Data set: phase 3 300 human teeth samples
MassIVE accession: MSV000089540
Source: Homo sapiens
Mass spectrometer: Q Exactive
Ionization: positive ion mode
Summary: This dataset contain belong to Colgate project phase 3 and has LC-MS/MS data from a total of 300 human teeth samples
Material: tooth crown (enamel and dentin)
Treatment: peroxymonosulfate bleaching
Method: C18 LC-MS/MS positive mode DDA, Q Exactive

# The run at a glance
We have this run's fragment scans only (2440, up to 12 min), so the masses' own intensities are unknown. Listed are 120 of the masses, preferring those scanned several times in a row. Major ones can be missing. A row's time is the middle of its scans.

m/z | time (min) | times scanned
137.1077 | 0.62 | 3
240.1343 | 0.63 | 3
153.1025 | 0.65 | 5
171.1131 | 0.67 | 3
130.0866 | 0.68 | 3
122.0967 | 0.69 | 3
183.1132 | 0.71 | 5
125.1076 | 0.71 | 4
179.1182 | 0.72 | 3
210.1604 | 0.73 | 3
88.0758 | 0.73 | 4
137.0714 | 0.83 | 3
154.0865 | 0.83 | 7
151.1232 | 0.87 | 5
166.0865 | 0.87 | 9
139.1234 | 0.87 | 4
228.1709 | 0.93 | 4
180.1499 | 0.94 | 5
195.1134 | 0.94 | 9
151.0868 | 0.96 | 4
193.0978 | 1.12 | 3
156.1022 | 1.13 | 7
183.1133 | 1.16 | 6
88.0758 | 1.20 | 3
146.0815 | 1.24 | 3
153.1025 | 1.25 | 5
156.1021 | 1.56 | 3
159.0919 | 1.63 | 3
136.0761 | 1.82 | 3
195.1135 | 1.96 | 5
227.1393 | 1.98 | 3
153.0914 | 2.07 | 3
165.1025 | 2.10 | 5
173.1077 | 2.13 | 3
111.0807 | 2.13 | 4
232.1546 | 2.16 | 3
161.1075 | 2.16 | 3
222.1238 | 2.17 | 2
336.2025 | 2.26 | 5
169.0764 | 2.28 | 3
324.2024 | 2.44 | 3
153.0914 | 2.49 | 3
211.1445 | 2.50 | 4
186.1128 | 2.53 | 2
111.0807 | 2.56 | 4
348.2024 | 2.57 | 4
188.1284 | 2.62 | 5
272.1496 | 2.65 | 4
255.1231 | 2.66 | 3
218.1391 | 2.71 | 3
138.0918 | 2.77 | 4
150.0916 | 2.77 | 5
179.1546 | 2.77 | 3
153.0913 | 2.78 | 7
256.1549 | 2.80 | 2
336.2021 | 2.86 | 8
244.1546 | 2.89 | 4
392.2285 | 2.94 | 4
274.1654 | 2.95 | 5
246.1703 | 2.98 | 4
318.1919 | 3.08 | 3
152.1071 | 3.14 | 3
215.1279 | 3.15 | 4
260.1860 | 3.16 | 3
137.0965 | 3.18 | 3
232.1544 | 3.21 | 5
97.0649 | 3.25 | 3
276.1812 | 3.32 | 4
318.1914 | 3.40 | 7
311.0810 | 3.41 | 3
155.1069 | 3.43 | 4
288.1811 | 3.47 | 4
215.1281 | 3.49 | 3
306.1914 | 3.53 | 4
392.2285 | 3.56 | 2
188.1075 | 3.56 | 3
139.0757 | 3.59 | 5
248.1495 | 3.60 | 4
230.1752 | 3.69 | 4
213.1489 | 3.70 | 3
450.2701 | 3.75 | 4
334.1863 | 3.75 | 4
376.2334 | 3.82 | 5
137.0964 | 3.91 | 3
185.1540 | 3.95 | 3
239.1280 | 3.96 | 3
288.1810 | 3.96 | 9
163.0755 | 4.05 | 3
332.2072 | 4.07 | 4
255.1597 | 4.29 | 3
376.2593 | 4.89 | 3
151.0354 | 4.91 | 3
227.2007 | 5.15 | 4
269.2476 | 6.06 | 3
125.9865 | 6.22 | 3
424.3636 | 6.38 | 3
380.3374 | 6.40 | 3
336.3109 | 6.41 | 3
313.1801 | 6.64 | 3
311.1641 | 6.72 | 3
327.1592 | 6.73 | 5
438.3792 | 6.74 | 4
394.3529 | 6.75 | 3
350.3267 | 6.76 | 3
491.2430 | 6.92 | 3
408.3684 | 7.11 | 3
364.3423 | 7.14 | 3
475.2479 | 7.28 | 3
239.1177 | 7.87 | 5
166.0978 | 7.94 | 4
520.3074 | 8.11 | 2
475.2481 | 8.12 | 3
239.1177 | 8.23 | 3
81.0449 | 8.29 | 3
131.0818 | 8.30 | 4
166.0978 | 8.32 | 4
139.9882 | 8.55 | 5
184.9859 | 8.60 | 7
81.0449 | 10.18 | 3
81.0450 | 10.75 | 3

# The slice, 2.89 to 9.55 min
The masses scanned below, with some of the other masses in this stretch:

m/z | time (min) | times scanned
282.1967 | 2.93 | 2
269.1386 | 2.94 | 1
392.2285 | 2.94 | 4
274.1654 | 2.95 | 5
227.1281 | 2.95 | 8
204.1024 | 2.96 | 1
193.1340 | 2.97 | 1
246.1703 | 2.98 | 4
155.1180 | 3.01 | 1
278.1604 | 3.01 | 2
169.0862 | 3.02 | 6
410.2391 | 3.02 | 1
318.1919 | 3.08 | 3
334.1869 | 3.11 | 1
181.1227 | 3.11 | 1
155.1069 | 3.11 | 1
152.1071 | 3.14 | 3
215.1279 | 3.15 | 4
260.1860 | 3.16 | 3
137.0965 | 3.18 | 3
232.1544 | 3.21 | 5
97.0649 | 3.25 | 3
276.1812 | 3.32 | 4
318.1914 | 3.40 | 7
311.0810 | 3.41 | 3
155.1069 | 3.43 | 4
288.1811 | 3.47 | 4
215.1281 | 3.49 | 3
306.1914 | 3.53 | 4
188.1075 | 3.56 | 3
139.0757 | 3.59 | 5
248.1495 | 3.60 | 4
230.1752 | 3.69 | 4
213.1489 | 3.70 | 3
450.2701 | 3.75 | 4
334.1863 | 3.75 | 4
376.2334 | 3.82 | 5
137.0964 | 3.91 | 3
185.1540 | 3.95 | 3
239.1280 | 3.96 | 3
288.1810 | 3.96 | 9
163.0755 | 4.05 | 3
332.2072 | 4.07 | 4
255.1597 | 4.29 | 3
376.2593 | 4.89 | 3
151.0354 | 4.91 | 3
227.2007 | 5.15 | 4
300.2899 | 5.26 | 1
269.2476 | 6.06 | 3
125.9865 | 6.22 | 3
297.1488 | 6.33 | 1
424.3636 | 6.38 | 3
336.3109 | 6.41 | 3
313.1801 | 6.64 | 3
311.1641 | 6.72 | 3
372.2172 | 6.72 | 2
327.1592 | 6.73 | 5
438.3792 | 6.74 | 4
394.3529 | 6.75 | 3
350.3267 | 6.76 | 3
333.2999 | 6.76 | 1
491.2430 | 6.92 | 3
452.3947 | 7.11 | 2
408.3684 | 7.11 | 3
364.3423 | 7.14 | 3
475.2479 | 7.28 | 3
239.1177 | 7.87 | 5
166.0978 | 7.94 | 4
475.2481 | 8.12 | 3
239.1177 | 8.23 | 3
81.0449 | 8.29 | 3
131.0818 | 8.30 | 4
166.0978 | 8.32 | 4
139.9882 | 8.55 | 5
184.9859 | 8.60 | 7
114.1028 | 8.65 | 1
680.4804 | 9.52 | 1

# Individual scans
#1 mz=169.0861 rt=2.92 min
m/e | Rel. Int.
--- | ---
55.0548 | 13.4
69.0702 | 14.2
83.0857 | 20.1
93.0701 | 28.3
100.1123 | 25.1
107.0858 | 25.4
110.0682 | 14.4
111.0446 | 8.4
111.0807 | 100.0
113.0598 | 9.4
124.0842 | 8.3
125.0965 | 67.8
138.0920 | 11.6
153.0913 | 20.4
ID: The ion is C9H13O3+.
Assigned peaks:
  55.0548 C4H7+ (loss of C5H6O3)
  69.0702 C5H9+ (loss of C4H4O3)
  83.0857 C6H11+ (loss of C3H2O3)
  93.0701 C7H9+ (loss of C2H4O3)
  107.0858 C8H11+ (loss of CH2O3)
  111.0446 C6H7O2+ (loss of C3H6O)
  111.0807 C7H11O+ (loss of C2H2O2)
  113.0598 C6H9O2+ (loss of C3H4O)
  125.0965 C8H13O+ (loss of CO2)

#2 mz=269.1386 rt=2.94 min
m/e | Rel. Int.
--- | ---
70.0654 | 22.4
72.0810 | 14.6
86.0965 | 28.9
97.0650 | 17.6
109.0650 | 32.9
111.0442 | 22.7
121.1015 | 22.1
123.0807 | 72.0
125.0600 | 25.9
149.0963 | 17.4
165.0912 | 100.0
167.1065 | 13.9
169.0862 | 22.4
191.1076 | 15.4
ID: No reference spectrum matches. No formula scored well. Fragments with one fitting formula: 149.0963 C10H13O+, 125.0600 C7H9O2+, 121.1015 C9H13+, 111.0442 C6H7O2+, 109.0650 C7H9O+, 97.0650 C6H9O+, 86.0965 C5H12N+, 72.0810 C4H10N+, 70.0654 C4H8N+.

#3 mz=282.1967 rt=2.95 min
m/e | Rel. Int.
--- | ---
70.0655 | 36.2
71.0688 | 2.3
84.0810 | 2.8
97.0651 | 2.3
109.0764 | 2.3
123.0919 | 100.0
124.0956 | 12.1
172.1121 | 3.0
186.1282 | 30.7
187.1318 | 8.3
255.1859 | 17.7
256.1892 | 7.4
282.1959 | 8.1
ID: The ion is C18H24N3+.
Assigned peaks:
  70.0655 C4H8N+
  186.1282 C13H16N+ (loss of C5H8N2)
  255.1859 C17H23N2+ (loss of HCN)
  282.1959 C18H24N3+ precursor

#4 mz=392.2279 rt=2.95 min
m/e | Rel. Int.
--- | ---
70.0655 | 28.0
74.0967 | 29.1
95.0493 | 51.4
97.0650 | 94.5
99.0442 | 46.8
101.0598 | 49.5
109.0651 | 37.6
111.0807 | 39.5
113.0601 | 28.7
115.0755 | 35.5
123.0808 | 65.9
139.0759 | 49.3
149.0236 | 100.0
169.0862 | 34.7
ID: The ion is C18H34NO8+.
Assigned peaks:
  95.0493 C6H7O+
  97.0650 C6H9O+
  99.0442 C5H7O2+
  101.0598 C5H9O2+
  109.0651 C7H9O+
  111.0807 C7H11O+
  113.0601 C6H9O2+
  115.0755 C6H11O2+
  139.0759 C8H11O2+
  149.0236 C8H5O3+
  169.0862 C9H13O3+

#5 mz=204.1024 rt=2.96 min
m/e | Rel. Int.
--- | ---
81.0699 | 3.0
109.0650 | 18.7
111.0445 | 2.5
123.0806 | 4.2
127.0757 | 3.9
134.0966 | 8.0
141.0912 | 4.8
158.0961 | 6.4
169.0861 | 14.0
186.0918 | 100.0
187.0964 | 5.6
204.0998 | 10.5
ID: Ion C12H14NO2+, likely [M+H]+ of C12H13NO2; structure open.
Chance of each structure for C12H13NO2 [M+H]+:
  3-[(phenylamino)methylidene]pentane-2,4-dione, CC(=O)C(=CNc1ccccc1)C(C)=O (0.25)
  not listed (0.75)
Assigned peaks:
  109.0650 C7H9O+ (loss of C5H5NO)
  134.0966 C9H12N+ (loss of C3H2O2)
  158.0961 C11H12N+ (loss of CH2O2)
  186.0918 C12H12NO+ (loss of H2O)

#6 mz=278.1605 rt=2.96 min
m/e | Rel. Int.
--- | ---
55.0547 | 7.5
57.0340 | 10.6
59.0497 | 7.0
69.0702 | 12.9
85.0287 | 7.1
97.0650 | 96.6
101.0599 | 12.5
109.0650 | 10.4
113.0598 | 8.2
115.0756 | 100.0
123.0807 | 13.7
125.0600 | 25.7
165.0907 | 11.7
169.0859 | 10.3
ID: Ion C12H24NO6+, likely [M+NH4]+ of C12H20O6; structure open.
Assigned peaks:
  55.0547 C4H7+
  57.0340 C3H5O+
  59.0497 C3H7O+
  69.0702 C5H9+
  85.0287 C4H5O2+ (loss of C8H19NO4)
  97.0650 C6H9O+ (loss of C6H15NO5)
  101.0599 C5H9O2+ (loss of C7H15NO4)
  109.0650 C7H9O+
  113.0598 C6H9O2+ (loss of C6H15NO4)
  115.0756 C6H11O2+ (loss of C6H13NO4)
  125.0600 C7H9O2+
  165.0907 C10H13O2+
  169.0859 C9H13O3+

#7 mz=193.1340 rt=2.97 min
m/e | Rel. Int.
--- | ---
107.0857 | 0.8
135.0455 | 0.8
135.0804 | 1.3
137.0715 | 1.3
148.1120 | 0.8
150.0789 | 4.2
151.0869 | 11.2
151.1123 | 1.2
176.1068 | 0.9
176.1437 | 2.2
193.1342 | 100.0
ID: Ion formula probably C11H17N2O+.
Chance of each structure for C11H16N2O [M+H]+:
  Le-pyrrolopyrazine B, CC(C)Cc1ncc2n(c1=O)CCC2 (0.13)
  not listed (0.87)
Assigned peaks:
  107.0857 C8H11+ (loss of C3H6N2O)
  135.0804 C9H11O+ (loss of C2H6N2)
  137.0715 C7H9N2O+ (loss of C4H8)
  148.1120 C10H14N+ (loss of CH3NO)
  150.0789 C8H10N2O+•
  151.0869 C8H11N2O+ (loss of C3H6)
  151.1123 C10H15O+ (loss of CH2N2)
  176.1068 C11H14NO+ (loss of NH3)
  193.1342 C11H17N2O+ precursor

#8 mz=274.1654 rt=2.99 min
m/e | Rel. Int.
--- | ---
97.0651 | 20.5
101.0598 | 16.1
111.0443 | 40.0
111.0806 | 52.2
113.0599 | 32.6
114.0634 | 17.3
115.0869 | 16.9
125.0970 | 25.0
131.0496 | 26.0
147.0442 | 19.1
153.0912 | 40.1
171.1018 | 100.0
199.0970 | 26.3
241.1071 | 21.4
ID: Ion C13H24NO5+, likely [M+NH4]+ of C13H20O5; structure open.
Assigned peaks:
  97.0651 C6H9O+ (loss of C7H15NO4)
  101.0598 C5H9O2+ (loss of C8H15NO3)
  111.0443 C6H7O2+ (loss of C7H17NO3)
  111.0806 C7H11O+ (loss of C6H13NO4)
  113.0599 C6H9O2+ (loss of C7H15NO3)
  125.0970 C8H13O+ (loss of C5H11NO4)
  131.0496 C9H7O+
  147.0442 C9H7O2+
  153.0912 C9H13O2+ (loss of C4H11NO3)
  171.1018 C9H15O3+ (loss of C4H9NO2)
  199.0970 C10H15O4+ (loss of C3H9NO)

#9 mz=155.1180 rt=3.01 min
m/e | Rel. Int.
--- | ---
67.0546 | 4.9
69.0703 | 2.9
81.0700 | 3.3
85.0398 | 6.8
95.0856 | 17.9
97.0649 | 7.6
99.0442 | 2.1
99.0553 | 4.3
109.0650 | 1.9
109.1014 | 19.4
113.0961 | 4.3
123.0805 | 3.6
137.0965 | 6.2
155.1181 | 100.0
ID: Ion C8H15N2O+, likely [M+H]+ of C8H14N2O; structure open.
Chance of each structure for C8H14N2O [M+H]+:
  4-pentyl-1,3-dihydroimidazol-2-one, CCCCCc1c[nH]c(=O)[nH]1 (0.13)
  not listed (0.87)
Assigned peaks:
  67.0546 C5H7+ (loss of C3H8N2O)
  69.0703 C5H9+ (loss of C3H6N2O)
  81.0700 C6H9+ (loss of C2H6N2O)
  85.0398 C3H5N2O+ (loss of C5H10)
  95.0856 C7H11+ (loss of CH4N2O)
  97.0649 C6H9O+ (loss of C2H6N2)
  99.0553 C4H7N2O+ (loss of C4H8)
  109.0650 C7H9O+ (loss of CH6N2)
  113.0961 C7H13O+ (loss of CH2N2)
  155.1181 C8H15N2O+ precursor

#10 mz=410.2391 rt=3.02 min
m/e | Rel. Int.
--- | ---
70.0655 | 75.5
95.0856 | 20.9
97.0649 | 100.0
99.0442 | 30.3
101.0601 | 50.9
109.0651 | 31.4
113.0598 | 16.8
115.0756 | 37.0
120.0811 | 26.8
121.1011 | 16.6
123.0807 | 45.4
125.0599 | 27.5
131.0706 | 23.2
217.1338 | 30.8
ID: The ion is C18H36NO9+.
Assigned peaks:
  95.0856 C7H11+
  97.0649 C6H9O+
  99.0442 C5H7O2+
  101.0601 C5H9O2+
  109.0651 C7H9O+
  113.0598 C6H9O2+
  115.0756 C6H11O2+
  121.1011 C9H13+
  125.0599 C7H9O2+
  131.0706 C6H11O3+

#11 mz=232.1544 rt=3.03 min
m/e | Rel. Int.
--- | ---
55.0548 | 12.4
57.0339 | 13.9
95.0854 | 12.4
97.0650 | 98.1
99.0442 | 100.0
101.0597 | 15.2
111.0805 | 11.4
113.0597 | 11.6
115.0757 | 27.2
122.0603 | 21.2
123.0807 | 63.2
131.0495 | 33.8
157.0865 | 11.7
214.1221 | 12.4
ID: The ion is C11H22NO4+.
Assigned peaks:
  55.0548 C4H7+ (loss of C7H15NO4)
  57.0339 C3H5O+ (loss of C8H17NO3)
  95.0854 C7H11+ (loss of C4H11NO4)
  97.0650 C6H9O+ (loss of C5H13NO3)
  99.0442 C5H7O2+ (loss of C6H15NO2)
  101.0597 C5H9O2+ (loss of C6H13NO2)
  111.0805 C7H11O+ (loss of C4H11NO3)
  113.0597 C6H9O2+ (loss of C5H13NO2)
  115.0757 C6H11O2+ (loss of C5H11NO2)
  157.0865 C8H13O3+ (loss of C3H9NO)

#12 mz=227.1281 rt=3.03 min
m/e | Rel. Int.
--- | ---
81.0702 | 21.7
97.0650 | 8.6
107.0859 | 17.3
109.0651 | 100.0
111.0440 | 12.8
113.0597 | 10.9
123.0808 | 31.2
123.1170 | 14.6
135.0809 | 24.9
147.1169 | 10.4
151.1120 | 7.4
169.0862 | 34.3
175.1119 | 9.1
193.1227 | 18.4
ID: The ion is C12H19O4+.
Assigned peaks:
  81.0702 C6H9+ (loss of C6H10O4)
  97.0650 C6H9O+ (loss of C6H10O3)
  107.0859 C8H11+ (loss of C4H8O4)
  109.0651 C7H9O+ (loss of C5H10O3)
  111.0440 C6H7O2+ (loss of C6H12O2)
  113.0597 C6H9O2+ (loss of C6H10O2)
  123.1170 C9H15+ (loss of C3H4O4)
  135.0809 C9H11O+ (loss of C3H8O3)
  147.1169 C11H15+ (loss of CH4O4)
  151.1120 C10H15O+ (loss of C2H4O3)
  169.0862 C9H13O3+ (loss of C3H6O)

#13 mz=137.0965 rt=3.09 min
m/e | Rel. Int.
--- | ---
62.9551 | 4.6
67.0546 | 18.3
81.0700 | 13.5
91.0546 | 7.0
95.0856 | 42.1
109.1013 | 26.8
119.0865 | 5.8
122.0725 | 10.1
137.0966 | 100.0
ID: The ion is C9H13O+.
Assigned peaks:
  67.0546 C5H7+ (loss of C4H6O)
  81.0700 C6H9+ (loss of C3H4O)
  91.0546 C7H7+ (loss of C2H6O)
  95.0856 C7H11+ (loss of C2H2O)
  109.1013 C8H13+ (loss of CO)
  119.0865 C9H11+ (loss of H2O)
  122.0725 C8H10O+•
  137.0966 C9H13O+ precursor

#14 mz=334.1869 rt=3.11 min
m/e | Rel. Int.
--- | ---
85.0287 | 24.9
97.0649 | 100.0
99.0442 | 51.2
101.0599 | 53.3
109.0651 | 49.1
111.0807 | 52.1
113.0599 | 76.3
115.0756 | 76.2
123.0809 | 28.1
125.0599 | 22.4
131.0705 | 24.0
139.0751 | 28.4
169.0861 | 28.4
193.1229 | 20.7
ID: Ion C15H28NO7+, likely [M+NH4]+ of C15H24O7; structure open.
Assigned peaks:
  85.0287 C4H5O2+
  97.0649 C6H9O+
  99.0442 C5H7O2+
  101.0599 C5H9O2+
  109.0651 C7H9O+
  111.0807 C7H11O+
  113.0599 C6H9O2+
  115.0756 C6H11O2+
  125.0599 C7H9O2+
  131.0705 C6H11O3+
  139.0751 C8H11O2+ (loss of C7H17NO5)
  169.0861 C9H13O3+ (loss of C6H15NO4)
  193.1229 C12H17O2+

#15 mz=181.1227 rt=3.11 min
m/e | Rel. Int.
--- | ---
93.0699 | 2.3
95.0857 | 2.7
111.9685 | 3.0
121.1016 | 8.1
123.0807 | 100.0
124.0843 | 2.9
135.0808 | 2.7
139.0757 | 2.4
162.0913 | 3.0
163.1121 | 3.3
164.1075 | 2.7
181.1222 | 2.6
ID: Ion C11H17O2+, likely [M+H]+ of C11H16O2; structure open.
Chance of each structure for C11H16O2 [M+H]+:
  3,4,4-trimethyl-5-(2-oxopropyl)cyclopent-2-en-1-one, CC(=O)CC1C(=O)C=C(C)C1(C)C (0.07)
  3-methyl-2-(3-oxobutyl)cyclohex-2-en-1-one, CC(=O)CCC1=C(C)CCCC1=O (0.06)
  not listed (0.87)
Assigned peaks:
  121.1016 C9H13+ (loss of C2H4O2)
  181.1222 C11H17O2+ precursor

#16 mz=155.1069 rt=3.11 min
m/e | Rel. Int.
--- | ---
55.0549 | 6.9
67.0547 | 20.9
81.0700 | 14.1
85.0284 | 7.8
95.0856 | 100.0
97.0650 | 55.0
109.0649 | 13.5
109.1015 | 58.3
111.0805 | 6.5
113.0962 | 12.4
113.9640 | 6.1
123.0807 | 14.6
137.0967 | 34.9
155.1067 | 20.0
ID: The ion is C9H15O2+.
Assigned peaks:
  55.0549 C4H7+ (loss of C5H8O2)
  67.0547 C5H7+ (loss of C4H8O2)
  81.0700 C6H9+ (loss of C3H6O2)
  85.0284 C4H5O2+ (loss of C5H10)
  95.0856 C7H11+ (loss of C2H4O2)
  97.0650 C6H9O+ (loss of C3H6O)
  109.0649 C7H9O+ (loss of C2H6O)
  109.1015 C8H13+ (loss of CH2O2)
  111.0805 C7H11O+ (loss of C2H4O)
  113.0962 C7H13O+ (loss of C2H2O)
  137.0967 C9H13O+ (loss of H2O)
  155.1067 C9H15O2+ precursor

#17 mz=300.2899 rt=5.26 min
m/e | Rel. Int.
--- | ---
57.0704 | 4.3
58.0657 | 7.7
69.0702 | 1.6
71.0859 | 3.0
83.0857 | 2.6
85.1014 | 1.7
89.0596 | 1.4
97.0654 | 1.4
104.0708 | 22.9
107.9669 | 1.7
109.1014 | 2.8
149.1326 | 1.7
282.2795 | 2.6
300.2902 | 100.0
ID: The ion is C18H38NO2+.
Chance of each structure:
  laurcetium, CCCCCCCCCCCC[N+](C)(C)CC(=O)OCC as [M]+ (0.06)
  carboxymethyl-dimethyl-tetradecylazanium, CCCCCCCCCCCCCC[N+](C)(C)CC(=O)O as [M+H]+ (0.04)
  not listed (0.90)
Assigned peaks:
  57.0704 C4H9+
  58.0657 C3H8N+
  69.0702 C5H9+
  71.0859 C5H11+
  83.0857 C6H11+
  85.1014 C6H13+
  97.0654 C6H9O+
  104.0708 C4H10NO2+ (loss of C14H28)
  109.1014 C8H13+
  149.1326 C11H17+
  282.2795 C18H36NO+ (loss of H2O)
  300.2902 C18H38NO2+ precursor

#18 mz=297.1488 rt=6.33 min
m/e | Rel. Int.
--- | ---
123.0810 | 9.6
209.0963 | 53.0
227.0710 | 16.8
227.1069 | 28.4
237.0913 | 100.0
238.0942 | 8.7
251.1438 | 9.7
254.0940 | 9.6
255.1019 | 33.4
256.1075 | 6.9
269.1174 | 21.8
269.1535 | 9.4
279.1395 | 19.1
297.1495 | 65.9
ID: The ion is C19H21O3+.
Assigned peaks:
  209.0963 C15H13O+ (loss of C4H8O2)
  227.0710 C14H11O3+ (loss of C5H10)
  227.1069 C15H15O2+ (loss of C4H6O)
  237.0913 C16H13O2+ (loss of C3H8O)
  251.1438 C18H19O+ (loss of CH2O2)
  255.1019 C16H15O3+ (loss of C3H6)
  269.1174 C17H17O3+ (loss of C2H4)
  269.1535 C18H21O2+ (loss of CO)
  279.1395 C19H19O2+ (loss of H2O)
  297.1495 C19H21O3+ precursor

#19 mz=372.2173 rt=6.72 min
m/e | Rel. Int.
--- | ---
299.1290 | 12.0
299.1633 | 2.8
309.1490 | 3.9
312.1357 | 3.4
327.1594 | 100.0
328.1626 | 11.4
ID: Ion formula probably C22H30NO4+.
Assigned peaks:
  299.1290 C18H19O4+ (loss of C4H11N)
  327.1594 C20H23O4+ (loss of C2H7N)

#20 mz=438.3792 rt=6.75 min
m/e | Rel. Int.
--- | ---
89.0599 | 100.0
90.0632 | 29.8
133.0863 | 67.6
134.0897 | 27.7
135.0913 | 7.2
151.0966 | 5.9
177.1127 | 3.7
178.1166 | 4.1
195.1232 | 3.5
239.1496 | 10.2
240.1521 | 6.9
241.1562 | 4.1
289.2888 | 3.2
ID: Ion C23H52NO6+, likely [M+NH4]+ of C23H48O6; structure open.
Chance of each structure for C23H48O6 [M+NH4]+:
  2-[2-[2-[2-(2-tridecoxyethoxy)ethoxy]ethoxy]ethoxy]ethanol, CCCCCCCCCCCCCOCCOCCOCCOCCOCCO (0.10)
  CCCCCCCCCCCC(C)OCCOCCOCCOCCOCCO (in silico) (0.07)
  not listed (0.83)
Assigned peaks:
  151.0966 C6H15O4+
  239.1496 C10H23O6+ (loss of C13H29N)

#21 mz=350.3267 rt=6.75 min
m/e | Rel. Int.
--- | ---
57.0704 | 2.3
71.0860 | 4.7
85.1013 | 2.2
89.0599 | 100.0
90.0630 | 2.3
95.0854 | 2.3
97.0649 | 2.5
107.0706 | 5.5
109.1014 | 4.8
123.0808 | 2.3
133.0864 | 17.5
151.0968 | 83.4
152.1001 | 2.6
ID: Tentatively 2-[2-(2-tridecoxyethoxy)ethoxy]ethanol, CCCCCCCCCCCCCOCCOCCOCCO or a related isomer (C19H40O4, [M+NH4]+).
Assigned peaks:
  71.0860 C5H11+
  107.0706 C4H11O3+
  109.1014 C8H13+
  151.0968 C6H15O4+ (loss of C13H29N)

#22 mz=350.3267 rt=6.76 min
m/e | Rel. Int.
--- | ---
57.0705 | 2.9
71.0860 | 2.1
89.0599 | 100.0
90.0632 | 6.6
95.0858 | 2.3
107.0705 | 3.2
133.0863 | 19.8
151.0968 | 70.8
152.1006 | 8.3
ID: Tentatively 2-[2-(2-tridecoxyethoxy)ethoxy]ethanol, CCCCCCCCCCCCCOCCOCCOCCO or a related isomer (C19H40O4, [M+NH4]+).
Assigned peaks:
  151.0968 C6H15O4+ (loss of C13H29N)

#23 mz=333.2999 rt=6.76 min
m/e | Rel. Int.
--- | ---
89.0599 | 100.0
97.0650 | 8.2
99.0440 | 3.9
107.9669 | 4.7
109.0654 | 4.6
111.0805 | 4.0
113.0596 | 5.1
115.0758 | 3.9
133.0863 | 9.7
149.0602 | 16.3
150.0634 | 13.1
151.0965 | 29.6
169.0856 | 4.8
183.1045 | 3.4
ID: Elutes with scan 21, and together they fit one molecule, C19H40O4, as [M+NH4]+ there and [M+H]+ here. Tentatively 2-[2-(2-tridecoxyethoxy)ethoxy]ethanol, CCCCCCCCCCCCCOCCOCCOCCO or a related isomer (C19H40O4, [M+H]+). Class: Organooxygen compounds.
Assigned peaks:
  97.0650 C6H9O+
  109.0654 C7H9O+
  113.0596 C6H9O2+
  151.0965 C6H15O4+ (loss of C13H26)

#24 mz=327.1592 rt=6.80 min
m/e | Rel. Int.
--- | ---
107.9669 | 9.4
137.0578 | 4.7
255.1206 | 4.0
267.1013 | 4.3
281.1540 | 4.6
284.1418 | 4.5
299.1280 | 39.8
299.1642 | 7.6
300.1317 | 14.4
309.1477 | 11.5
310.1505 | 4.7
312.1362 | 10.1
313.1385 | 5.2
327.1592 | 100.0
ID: Ion C20H23O4+, likely [M+H]+ of C20H22O4; structure open. This scan alone may not settle the call.
Chance of each structure for C20H22O4 [M+H]+:
  Uncinatone, CC1=C(C)C2=CC(=O)c3c(O)c4c(c(O)c3C2(C)CC1)OC(C)C4 (0.27)
  garveatin B, CCc1c(C)cc2cc3c(c(O)c2c1O)C(=O)C(C)=C(O)C3(C)C (0.13)
  CC1=C(C)C2=CC(=O)c3c(O)c4c(c(O)c3C2(C)CC1)OCC4C (0.03)
  not listed (0.57)
Assigned peaks:
  267.1013 C17H15O3+ (loss of C3H8O)
  281.1540 C19H21O2+ (loss of CH2O2)
  284.1418 C18H20O3+•
  299.1280 C18H19O4+ (loss of C2H4)
  299.1642 C19H23O3+ (loss of CO)
  312.1362 C19H20O4+•
  327.1592 C20H23O4+ precursor

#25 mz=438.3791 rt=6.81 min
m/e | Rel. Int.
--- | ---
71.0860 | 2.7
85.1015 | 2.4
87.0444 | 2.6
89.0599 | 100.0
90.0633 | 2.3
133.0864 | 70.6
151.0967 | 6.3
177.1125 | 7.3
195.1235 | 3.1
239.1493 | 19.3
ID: Ion C23H52NO6+, likely [M+NH4]+ of C23H48O6; structure open. Class: Organooxygen compounds.
Chance of each structure for C23H48O6 [M+NH4]+:
  2-[2-[2-[2-(2-tridecoxyethoxy)ethoxy]ethoxy]ethoxy]ethanol, CCCCCCCCCCCCCOCCOCCOCCOCCOCCO (0.13)
  CCCCCCCCCCCC(C)OCCOCCOCCOCCOCCO (in silico) (0.08)
  CCCCCCCC(CCCCC)OCCOCCOCCOCCOCCO (0.03)
  not listed (0.76)
Assigned peaks:
  151.0967 C6H15O4+
  239.1493 C10H23O6+ (loss of C13H29N)

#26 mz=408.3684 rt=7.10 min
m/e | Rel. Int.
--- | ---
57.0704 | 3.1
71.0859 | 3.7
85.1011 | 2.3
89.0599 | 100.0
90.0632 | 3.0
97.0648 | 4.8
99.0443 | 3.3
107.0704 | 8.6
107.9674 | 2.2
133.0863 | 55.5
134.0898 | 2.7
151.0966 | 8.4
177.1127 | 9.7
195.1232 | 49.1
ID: Tentatively 2-[2-[2-(2-tetradecoxyethoxy)ethoxy]ethoxy]ethanol, CCCCCCCCCCCCCCOCCOCCOCCOCCO or a related isomer (C22H46O5, [M+NH4]+).
Assigned peaks:
  97.0648 C6H9O+
  107.0704 C4H11O3+
  151.0966 C6H15O4+
  195.1232 C8H19O5+

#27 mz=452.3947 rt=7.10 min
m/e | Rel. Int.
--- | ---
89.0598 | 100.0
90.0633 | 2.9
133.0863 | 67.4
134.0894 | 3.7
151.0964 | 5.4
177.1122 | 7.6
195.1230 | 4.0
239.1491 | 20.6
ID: [M+NH4]+ of C24H50O6; probably CCCCCCCCCCCCCCOCCOCCOCCOCCOCCO or a near isomer. Class: Organooxygen compounds.
Assigned peaks:
  151.0964 C6H15O4+
  195.1230 C8H19O5+
  239.1491 C10H23O6+

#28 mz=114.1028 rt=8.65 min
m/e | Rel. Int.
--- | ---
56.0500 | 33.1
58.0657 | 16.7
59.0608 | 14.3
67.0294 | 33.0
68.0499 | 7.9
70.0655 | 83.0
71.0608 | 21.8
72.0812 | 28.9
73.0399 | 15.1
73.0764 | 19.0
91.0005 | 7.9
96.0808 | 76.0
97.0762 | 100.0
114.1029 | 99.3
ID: The ion is C5H12N3+.
Assigned peaks:
  56.0500 C3H6N+ (loss of C2H6N2)
  58.0657 C3H8N+ (loss of C2H4N2)
  59.0608 C2H7N2+ (loss of C3H5N)
  68.0499 C4H6N+ (loss of CH6N2)
  70.0655 C4H8N+ (loss of CH4N2)
  71.0608 C3H7N2+ (loss of C2H5N)
  72.0812 C4H10N+ (loss of CH2N2)
  73.0764 C3H9N2+ (loss of C2H3N)
  97.0762 C5H9N2+ (loss of NH3)
  114.1029 C5H12N3+ precursor

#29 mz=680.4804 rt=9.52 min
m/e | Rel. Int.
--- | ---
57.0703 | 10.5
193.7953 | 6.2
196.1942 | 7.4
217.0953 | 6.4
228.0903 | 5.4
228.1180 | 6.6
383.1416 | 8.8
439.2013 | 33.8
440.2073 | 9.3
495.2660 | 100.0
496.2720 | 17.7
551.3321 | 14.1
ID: The ion is C42H67NO4P+. This ion alone may not settle the call.
Assigned peaks:
  57.0703 C4H9+
  383.1416 C22H24O4P+
  495.2660 C30H40O4P+ (loss of C12H27N)

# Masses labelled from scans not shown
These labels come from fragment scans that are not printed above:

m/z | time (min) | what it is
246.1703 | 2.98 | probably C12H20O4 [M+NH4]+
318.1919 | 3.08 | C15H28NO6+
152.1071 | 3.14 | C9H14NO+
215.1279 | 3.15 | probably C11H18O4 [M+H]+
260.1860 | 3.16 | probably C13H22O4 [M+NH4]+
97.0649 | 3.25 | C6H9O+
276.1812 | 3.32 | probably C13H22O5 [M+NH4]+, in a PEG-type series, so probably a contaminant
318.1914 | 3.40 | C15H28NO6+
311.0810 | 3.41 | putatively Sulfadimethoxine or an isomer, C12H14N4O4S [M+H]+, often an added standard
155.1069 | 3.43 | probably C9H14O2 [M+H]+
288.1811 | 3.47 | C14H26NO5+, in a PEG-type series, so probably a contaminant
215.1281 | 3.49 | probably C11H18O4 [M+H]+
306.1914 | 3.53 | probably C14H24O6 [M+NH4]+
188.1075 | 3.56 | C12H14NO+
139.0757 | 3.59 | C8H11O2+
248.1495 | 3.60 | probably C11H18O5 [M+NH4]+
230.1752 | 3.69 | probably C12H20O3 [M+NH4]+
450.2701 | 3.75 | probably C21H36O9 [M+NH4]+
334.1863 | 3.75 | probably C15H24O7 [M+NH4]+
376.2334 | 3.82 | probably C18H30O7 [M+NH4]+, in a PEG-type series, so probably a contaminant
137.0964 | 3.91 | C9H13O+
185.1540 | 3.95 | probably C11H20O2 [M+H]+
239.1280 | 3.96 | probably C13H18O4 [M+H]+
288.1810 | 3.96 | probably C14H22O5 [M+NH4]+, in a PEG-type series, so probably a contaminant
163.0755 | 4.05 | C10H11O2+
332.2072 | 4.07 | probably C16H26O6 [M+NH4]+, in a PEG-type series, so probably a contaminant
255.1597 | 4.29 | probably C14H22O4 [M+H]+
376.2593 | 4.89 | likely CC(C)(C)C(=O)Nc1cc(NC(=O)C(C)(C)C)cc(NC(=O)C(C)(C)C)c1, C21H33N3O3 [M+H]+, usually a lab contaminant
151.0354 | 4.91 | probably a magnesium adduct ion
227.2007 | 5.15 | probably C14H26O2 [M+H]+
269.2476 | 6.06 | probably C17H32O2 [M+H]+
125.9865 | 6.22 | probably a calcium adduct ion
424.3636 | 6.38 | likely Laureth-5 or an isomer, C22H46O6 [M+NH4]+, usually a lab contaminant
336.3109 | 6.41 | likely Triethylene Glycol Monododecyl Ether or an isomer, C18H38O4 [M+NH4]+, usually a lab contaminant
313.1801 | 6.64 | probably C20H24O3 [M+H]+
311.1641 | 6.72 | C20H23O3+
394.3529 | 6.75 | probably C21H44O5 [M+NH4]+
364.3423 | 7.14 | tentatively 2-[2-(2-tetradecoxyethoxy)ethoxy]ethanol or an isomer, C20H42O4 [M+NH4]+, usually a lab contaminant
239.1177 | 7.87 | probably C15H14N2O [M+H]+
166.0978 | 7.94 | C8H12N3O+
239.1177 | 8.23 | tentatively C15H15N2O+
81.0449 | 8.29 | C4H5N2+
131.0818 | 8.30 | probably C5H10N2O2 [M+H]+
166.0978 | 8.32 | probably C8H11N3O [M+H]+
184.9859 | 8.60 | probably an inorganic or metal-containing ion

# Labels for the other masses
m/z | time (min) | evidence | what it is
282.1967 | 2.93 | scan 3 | C18H24N3+
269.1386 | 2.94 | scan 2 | unknown
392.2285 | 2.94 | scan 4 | C18H34NO8+
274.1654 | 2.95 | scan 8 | probably C13H20O5 [M+NH4]+
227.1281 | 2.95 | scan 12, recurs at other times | C12H19O4+ (perhaps background, or a peak's tail)
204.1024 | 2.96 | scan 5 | probably C12H13NO2 [M+H]+
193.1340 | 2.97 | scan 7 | tentatively C11H17N2O+
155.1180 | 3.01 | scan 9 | probably C8H14N2O [M+H]+
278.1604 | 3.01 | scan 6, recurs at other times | probably C12H20O6 [M+NH4]+ (perhaps background, or a peak's tail)
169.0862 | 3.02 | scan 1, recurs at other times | C9H13O3+ (perhaps background, or a peak's tail)
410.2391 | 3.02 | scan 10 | C18H36NO9+
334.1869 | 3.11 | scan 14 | probably C15H24O7 [M+NH4]+
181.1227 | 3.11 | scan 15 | probably C11H16O2 [M+H]+
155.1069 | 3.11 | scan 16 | C9H15O2+
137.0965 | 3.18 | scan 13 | C9H13O+
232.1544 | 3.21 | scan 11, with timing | probably [M+NH4]+ of the molecule that gives 215.1279 (C11H18O4)
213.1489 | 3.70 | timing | probably [M+H]+ of the molecule that gives 230.1752 (C12H20O3)
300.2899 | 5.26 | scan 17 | C18H38NO2+
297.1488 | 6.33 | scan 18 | C19H21O3+
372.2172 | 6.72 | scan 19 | tentatively C22H30NO4+
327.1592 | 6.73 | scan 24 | probably C20H22O4 [M+H]+
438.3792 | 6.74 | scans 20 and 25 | probably C23H48O6 [M+NH4]+
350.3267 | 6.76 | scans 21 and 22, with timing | probably [M+NH4]+ of the molecule that gives 333.2999 (tentatively 2-[2-(2-tridecoxyethoxy)ethoxy]ethanol or an isomer), usually a lab contaminant
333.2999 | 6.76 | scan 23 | tentatively 2-[2-(2-tridecoxyethoxy)ethoxy]ethanol or an isomer, C19H40O4 [M+H]+, usually a lab contaminant
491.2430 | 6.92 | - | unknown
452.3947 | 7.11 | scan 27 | likely CCCCCCCCCCCCCCOCCOCCOCCOCCOCCO or an isomer, C24H50O6 [M+NH4]+, usually a lab contaminant
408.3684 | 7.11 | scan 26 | tentatively 2-[2-[2-(2-tetradecoxyethoxy)ethoxy]ethoxy]ethanol or an isomer, C22H46O5 [M+NH4]+, usually a lab contaminant
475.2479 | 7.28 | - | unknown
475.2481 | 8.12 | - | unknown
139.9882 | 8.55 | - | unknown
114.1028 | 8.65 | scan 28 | C5H12N3+
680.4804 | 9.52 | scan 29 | probably C42H67NO4P+

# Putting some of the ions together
- At 3.15 min, 2 masses probably come from one molecule, C11H18O4: 215.1279 [M+H]+ and 232.1544 [M+NH4]+.
- At 3.69 min, 2 masses probably come from one molecule, C12H20O3: 230.1752 [M+NH4]+ and 213.1489 [M+H]+.
- At 6.76 min, 2 masses probably come from one molecule, tentatively 2-[2-(2-tridecoxyethoxy)ethoxy]ethanol or an isomer (C19H40O4), usually a lab contaminant: 333.2999 [M+H]+ and 350.3267 [M+NH4]+.